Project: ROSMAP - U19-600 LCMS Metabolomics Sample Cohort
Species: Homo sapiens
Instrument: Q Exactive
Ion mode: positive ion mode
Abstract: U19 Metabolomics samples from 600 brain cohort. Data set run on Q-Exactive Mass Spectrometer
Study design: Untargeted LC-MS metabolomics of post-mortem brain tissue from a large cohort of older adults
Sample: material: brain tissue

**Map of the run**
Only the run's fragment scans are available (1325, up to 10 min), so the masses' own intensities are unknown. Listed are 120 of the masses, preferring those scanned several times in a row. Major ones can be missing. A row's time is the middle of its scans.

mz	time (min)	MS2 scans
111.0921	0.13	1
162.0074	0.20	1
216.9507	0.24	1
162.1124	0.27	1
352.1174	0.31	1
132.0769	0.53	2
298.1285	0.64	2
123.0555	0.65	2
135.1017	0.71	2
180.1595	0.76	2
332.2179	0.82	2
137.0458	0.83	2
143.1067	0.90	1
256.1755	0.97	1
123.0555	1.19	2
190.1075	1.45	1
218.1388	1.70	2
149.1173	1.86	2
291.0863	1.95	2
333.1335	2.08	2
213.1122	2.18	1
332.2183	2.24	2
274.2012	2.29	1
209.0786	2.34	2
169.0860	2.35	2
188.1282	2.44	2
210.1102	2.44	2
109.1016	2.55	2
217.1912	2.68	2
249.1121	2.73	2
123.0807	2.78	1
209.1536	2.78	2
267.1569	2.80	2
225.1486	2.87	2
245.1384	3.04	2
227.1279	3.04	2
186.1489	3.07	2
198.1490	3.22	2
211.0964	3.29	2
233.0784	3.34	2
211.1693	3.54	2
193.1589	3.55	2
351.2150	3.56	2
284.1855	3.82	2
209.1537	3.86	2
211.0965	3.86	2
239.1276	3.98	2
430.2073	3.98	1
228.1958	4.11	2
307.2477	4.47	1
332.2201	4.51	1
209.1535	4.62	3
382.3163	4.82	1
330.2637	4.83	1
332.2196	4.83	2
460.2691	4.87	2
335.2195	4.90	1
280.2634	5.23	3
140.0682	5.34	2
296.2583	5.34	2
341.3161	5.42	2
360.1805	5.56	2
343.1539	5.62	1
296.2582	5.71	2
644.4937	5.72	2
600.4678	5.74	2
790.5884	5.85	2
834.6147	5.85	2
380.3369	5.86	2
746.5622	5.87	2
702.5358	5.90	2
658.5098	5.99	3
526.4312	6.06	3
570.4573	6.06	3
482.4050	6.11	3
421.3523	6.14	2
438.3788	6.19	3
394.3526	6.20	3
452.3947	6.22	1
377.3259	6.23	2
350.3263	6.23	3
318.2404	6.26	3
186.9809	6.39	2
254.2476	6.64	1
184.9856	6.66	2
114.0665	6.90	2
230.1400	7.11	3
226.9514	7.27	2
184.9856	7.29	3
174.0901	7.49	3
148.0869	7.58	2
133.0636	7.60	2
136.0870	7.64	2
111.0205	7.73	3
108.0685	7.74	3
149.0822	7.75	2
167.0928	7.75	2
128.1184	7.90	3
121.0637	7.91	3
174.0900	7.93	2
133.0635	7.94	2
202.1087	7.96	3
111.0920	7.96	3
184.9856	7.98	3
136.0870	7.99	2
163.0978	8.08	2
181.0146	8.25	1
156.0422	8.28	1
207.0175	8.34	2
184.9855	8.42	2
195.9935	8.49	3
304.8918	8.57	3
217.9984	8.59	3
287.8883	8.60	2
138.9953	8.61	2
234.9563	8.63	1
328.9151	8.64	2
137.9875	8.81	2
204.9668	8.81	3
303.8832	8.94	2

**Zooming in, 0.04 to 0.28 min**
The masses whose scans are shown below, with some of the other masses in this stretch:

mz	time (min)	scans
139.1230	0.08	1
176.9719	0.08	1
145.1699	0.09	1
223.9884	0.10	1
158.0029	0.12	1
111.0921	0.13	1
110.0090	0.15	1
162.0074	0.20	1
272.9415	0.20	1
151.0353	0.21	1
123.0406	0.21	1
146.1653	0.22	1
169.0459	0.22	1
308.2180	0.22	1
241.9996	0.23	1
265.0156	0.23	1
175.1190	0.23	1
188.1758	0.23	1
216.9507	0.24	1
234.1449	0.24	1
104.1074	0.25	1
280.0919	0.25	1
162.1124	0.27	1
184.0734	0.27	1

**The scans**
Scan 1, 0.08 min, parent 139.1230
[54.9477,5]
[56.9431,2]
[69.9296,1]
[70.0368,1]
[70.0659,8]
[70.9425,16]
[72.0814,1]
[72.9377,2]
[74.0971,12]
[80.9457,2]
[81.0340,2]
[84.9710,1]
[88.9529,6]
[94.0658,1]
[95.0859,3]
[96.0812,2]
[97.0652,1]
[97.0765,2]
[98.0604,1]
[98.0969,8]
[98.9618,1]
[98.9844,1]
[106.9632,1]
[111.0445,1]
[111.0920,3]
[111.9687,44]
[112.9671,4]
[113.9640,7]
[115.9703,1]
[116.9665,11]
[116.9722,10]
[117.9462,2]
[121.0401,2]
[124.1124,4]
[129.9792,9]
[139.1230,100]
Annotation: Best ion formula, uncertain: C8H15N2+. This ion alone may not settle the call.

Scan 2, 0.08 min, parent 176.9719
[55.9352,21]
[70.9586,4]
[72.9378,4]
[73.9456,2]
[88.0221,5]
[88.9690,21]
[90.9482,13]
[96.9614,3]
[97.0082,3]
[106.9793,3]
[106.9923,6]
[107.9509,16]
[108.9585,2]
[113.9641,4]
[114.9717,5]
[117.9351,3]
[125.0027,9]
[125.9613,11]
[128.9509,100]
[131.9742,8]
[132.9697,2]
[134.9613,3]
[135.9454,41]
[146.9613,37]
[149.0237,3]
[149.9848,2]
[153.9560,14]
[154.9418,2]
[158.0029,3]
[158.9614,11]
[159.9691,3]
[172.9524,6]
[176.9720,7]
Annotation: Likely inorganic or metal-containing ion. Estimated probability 0.80.

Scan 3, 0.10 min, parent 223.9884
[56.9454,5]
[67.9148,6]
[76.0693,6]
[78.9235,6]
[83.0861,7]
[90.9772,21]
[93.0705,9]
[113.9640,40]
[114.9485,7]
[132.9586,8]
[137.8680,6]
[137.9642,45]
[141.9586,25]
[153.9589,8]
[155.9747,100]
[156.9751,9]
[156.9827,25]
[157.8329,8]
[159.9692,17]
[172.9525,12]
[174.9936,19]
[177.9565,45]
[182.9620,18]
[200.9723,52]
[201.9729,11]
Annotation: Likely inorganic or metal-containing ion. Estimated probability 0.80.

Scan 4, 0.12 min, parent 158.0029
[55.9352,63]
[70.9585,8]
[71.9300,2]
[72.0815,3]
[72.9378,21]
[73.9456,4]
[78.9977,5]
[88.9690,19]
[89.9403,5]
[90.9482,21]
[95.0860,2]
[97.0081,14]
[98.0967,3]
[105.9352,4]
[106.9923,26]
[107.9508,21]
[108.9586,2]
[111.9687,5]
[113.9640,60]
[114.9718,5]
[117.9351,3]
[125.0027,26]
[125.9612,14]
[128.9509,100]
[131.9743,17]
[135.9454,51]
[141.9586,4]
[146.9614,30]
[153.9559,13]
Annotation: Likely inorganic or metal-containing ion. Estimated probability 0.80.

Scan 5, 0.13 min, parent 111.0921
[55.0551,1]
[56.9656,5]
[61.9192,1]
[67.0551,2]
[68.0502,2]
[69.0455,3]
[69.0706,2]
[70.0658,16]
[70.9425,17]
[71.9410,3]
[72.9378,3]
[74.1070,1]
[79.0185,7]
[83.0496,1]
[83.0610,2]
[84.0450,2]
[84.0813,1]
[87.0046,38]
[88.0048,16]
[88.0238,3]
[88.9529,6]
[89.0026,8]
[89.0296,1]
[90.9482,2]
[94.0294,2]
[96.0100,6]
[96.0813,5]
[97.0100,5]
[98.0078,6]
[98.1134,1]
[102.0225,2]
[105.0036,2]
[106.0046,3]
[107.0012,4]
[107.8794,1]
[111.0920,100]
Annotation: Best ion formula, uncertain: C6H11N2+. This scan alone may not settle the call.

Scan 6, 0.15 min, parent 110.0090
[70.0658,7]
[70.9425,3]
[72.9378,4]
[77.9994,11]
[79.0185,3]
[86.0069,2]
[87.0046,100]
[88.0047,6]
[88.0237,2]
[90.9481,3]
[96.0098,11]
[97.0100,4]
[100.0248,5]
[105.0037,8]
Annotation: Probably not a sample metabolite as such: magnesium adduct ion, MgC3H4NO2+. Estimated probability 0.94.

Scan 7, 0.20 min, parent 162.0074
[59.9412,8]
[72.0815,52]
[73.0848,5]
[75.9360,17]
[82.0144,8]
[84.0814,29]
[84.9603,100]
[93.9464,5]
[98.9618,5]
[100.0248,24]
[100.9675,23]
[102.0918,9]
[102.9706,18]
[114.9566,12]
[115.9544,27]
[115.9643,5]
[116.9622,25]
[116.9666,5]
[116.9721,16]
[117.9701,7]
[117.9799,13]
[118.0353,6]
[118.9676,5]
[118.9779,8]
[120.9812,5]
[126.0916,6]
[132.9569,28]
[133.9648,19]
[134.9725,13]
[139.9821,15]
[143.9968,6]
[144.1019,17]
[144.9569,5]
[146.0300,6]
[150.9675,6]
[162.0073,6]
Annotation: Likely inorganic or metal-containing ion. This scan alone may not settle the call. Estimated probability 0.78.

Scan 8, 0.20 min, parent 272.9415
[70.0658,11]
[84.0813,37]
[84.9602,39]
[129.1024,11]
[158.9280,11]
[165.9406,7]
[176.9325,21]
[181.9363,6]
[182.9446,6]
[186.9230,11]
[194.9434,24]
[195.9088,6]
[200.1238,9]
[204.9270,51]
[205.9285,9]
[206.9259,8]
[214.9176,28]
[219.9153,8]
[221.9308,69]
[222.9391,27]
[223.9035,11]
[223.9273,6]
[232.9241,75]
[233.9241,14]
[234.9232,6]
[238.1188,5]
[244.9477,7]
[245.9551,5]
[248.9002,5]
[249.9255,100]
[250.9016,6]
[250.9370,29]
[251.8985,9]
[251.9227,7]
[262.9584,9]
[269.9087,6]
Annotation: Likely inorganic or metal-containing ion. Estimated probability 0.80.

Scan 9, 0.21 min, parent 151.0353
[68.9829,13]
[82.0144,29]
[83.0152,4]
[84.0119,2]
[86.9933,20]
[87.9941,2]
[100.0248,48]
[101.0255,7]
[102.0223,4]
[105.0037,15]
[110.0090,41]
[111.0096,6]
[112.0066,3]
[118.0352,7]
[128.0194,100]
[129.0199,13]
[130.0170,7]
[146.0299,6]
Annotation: Probably not a sample metabolite as such: magnesium adduct ion, MgC5H7N2O2+. Estimated probability 0.79.

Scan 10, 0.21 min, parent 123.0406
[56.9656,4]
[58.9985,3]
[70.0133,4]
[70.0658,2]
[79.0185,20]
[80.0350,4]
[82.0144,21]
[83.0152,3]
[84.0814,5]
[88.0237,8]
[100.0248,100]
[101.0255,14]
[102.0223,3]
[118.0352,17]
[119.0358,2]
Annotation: Probably not a sample metabolite as such: magnesium adduct ion, MgC4H7N2O+. Estimated probability 0.60.

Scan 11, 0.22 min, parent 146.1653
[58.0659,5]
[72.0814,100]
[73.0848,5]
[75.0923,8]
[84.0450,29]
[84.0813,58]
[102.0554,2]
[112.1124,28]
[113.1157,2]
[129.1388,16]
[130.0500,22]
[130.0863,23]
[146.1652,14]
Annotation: C7H19N3, seen as [M+H]+; assigned to spermidine, NCCCCNCCCN. Much of the strong signal is not assigned to this ion.

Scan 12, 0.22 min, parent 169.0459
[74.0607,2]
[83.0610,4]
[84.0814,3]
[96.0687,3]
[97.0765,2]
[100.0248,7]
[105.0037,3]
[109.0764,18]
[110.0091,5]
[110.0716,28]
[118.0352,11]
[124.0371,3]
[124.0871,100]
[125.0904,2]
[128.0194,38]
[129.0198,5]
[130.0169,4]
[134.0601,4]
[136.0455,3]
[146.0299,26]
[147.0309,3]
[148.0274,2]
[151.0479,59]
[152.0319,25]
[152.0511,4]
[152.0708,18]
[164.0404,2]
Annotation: Probably not a sample metabolite as such: magnesium adduct ion, MgC5H9N2O3+. This scan alone may not settle the call. Estimated probability 0.91.

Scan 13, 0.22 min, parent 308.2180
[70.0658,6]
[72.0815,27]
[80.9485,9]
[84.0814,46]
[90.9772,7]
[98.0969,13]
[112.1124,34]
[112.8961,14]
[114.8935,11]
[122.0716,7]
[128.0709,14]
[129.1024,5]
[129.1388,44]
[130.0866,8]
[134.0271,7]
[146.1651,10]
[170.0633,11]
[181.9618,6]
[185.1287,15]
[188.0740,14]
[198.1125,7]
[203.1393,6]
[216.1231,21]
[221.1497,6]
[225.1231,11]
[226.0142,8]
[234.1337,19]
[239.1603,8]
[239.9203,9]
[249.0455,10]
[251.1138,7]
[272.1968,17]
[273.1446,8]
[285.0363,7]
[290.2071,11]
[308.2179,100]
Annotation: Best ion formula, uncertain: C13H30N3O5+. Estimated probability 0.59.
Candidates for C13H29N3O5 [M+H]+, with the chance of each: NCCCNCCCCNCC(=O)C(O)C(O)C(O)CO (in silico) 0.06; NCCCNCCCCNC1C(O)OC(CO)C(O)C1O (in silico) 0.06; something else 0.88
Annotated peaks: 70.0658 C4H8N+; 72.0815 C4H10N+; 84.0814 C5H10N+; 98.0969 C6H12N+; 112.1124 C7H14N+ (loss of C6H16N2O5); 122.0716 C6H8N3+; 128.0709 C6H10NO2+; 129.1024 C6H13N2O+ (loss of C7H17NO4); 129.1388 C7H17N2+ (loss of C6H13NO5); 130.0866 C6H12NO2+ (loss of C7H18N2O3); 146.1651 C7H20N3+ (loss of C6H10O5); 198.1125 C10H16NO3+; 203.1393 C9H19N2O3+ (loss of C4H11NO2); 216.1231 C10H18NO4+; 221.1497 C9H21N2O4+ (loss of C4H9NO); 234.1337 C10H20NO5+ (loss of C3H10N2); 239.1603 C9H23N2O5+ (loss of C4H7N); 272.1968 C13H26N3O3+ (loss of 2 H2O); 308.2179 precursor

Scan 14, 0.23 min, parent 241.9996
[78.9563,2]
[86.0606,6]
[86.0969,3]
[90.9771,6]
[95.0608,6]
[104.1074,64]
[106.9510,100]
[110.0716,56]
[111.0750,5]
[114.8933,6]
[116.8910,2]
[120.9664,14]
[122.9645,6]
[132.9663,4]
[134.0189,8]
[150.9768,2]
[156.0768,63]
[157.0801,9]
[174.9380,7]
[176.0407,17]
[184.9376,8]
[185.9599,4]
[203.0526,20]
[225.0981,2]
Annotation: Likely inorganic or metal-containing ion. This scan alone may not settle the call. Estimated probability 0.78.

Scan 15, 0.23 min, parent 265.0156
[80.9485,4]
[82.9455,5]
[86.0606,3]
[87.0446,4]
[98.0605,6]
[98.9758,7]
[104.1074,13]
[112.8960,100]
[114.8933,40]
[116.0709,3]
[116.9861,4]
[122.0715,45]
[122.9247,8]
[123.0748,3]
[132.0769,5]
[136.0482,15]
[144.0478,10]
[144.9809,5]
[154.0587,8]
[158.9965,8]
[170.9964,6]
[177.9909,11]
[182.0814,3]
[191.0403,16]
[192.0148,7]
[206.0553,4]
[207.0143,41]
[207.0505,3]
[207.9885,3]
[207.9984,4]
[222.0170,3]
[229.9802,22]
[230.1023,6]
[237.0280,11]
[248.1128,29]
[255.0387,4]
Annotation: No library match. No formula scored well. Losses from the precursor: H2O + NH3 to 229.9802.

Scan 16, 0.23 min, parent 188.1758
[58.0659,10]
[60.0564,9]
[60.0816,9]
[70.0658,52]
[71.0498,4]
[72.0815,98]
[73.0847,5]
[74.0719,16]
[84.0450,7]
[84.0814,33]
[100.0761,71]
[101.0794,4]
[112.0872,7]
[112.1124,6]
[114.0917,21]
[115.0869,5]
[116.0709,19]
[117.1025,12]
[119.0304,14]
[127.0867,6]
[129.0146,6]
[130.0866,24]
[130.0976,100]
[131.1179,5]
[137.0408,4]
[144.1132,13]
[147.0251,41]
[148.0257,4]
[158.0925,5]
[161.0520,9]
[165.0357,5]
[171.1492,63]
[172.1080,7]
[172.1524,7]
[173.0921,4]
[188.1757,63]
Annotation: [M+H]+ of C9H21N3O, probably N1-Acetylspermidine, CC(=O)NCCCNCCCCN. Estimated probability 0.76. Likely class: Carboximidic acids and derivatives.
Candidates for C9H21N3O [M+H]+, with the chance of each: N1-Acetylspermidine, CC(=O)NCCCNCCCCN 0.76; N8-Acetylspermidine, CC(=O)NCCCCNCCCN 0.03; something else 0.21
Annotated peaks: 58.0659 C3H8N+ (loss of C6H14N2O); 60.0816 C3H10N+ (loss of C6H12N2O); 70.0658 C4H8N+ (loss of C5H14N2O); 71.0498 C4H7O+ (loss of C5H15N3); 72.0815 C4H10N+ from *CCCCN; 84.0450 C4H6NO+; 84.0814 C5H10N+ (loss of C4H12N2O); 100.0761 C5H10NO+ from *CCCNC(C)=O; 112.1124 C7H14N+ (loss of C2H8N2O); 114.0917 C6H12NO+ (loss of C3H10N2); 115.0869 C5H11N2O+ from *NCCCNC(C)=O; 117.1025 C5H13N2O+ from *NCCCNC(C)=O; 130.0976 C5H12N3O+ (loss of C4H10); 131.1179 C6H15N2O+ from *CNCCCNC(C)=O; 144.1132 C6H14N3O+ (loss of C3H8); 171.1492 C9H19N2O+ (loss of NH3); 188.1757 precursor

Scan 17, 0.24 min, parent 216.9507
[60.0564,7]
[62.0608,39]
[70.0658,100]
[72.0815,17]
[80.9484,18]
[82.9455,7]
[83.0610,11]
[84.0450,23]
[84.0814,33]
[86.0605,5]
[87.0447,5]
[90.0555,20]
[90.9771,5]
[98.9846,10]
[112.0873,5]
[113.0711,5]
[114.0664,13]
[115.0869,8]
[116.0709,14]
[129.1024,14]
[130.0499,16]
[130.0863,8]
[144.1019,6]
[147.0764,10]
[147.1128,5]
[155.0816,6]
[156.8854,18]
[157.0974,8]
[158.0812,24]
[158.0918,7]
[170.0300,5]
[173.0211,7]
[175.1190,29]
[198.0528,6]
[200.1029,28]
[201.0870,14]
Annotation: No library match. No formula scored well.

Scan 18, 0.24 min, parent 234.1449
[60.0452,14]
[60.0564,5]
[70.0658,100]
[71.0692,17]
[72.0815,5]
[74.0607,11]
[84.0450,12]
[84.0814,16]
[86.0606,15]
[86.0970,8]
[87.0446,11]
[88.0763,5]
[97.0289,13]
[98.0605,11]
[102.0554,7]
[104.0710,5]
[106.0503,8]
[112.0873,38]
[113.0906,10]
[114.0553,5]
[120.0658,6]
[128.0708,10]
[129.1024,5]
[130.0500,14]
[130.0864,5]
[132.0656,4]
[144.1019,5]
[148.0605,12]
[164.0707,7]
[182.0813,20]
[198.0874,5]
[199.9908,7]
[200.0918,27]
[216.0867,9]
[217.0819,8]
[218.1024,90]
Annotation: Best ion formula, uncertain: C9H20N3O4+. Estimated probability 0.53.
Candidates for C9H16N2O4 [M+NH4]+, with the chance of each: prolylthreonine, CC(O)C(NC(=O)C1CCCN1)C(=O)O 0.28; something else 0.72
Annotated peaks: 60.0452 C2H6NO+ (loss of C7H14N2O3); 70.0658 C4H8N+ (loss of C5H12N2O4); 72.0815 C4H10N+ (loss of C5H10N2O4); 74.0607 C3H8NO+ (loss of C6H12N2O3); 84.0450 C4H6NO+ (loss of C5H14N2O3); 84.0814 C5H10N+ (loss of C4H10N2O4); 86.0606 C4H8NO+ (loss of C5H12N2O3); 86.0970 C5H12N+ (loss of C4H8N2O4); 87.0446 C4H7O2+ (loss of C5H13N3O2); 88.0763 C4H10NO+ (loss of C5H10N2O3); 97.0289 C5H5O2+; 98.0605 C5H8NO+ (loss of C4H12N2O3); 102.0554 C4H8NO2+ (loss of C5H12N2O2); 104.0710 C4H10NO2+ (loss of C5H10N2O2); 106.0503 C3H8NO3+ (loss of C6H12N2O); 112.0873 C5H10N3+ (loss of C4H10O4); 114.0553 C5H8NO2+ (loss of C4H12N2O2); 120.0658 C4H10NO3+ (loss of C5H10N2O); 128.0708 C6H10NO2+ (loss of C3H10N2O2); 129.1024 C6H13N2O+ (loss of C3H7NO3); 130.0500 C5H8NO3+ (loss of C4H12N2O); 130.0864 C6H12NO2+ (loss of C3H8N2O2); 132.0656 C5H10NO3+ (loss of C4H10N2O); 144.1019 C7H14NO2+ (loss of C2H6N2O2); 148.0605 C5H10NO4+ (loss of C4H10N2)

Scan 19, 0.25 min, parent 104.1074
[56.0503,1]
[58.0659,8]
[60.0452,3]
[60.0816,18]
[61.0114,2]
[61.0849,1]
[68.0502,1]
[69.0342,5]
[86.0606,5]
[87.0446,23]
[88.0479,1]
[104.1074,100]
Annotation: Composition C5H14NO+; not identified further.

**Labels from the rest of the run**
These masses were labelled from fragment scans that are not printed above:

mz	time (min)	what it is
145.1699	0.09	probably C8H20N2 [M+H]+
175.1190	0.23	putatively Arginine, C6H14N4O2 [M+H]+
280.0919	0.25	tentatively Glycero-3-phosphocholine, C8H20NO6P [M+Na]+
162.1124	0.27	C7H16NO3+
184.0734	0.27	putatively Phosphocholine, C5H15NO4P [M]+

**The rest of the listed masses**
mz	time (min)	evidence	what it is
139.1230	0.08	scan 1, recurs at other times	tentatively C8H15N2+ (perhaps background, or a peak's tail)
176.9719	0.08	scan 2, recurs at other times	probably an inorganic or metal-containing ion (perhaps background, or a peak's tail)
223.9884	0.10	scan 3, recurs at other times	probably an inorganic or metal-containing ion (perhaps background, or a peak's tail)
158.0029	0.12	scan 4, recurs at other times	probably an inorganic or metal-containing ion (perhaps background, or a peak's tail)
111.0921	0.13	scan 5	tentatively C6H11N2+
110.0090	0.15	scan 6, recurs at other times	probably a magnesium adduct ion (perhaps background, or a peak's tail)
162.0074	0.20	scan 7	probably an inorganic or metal-containing ion
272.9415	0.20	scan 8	probably an inorganic or metal-containing ion
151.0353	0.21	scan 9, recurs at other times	probably a magnesium adduct ion (perhaps background, or a peak's tail)
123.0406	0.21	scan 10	probably a magnesium adduct ion
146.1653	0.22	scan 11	likely spermidine, C7H19N3 [M+H]+ (the spectrum may be mixed)
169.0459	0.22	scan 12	probably a magnesium adduct ion
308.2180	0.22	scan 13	tentatively C13H30N3O5+
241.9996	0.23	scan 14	probably an inorganic or metal-containing ion
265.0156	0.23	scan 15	unassigned
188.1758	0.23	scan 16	likely N1-Acetylspermidine, C9H21N3O [M+H]+
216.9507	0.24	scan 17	unassigned
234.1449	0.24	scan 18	tentatively C9H20N3O4+
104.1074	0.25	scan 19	probably C5H14NO+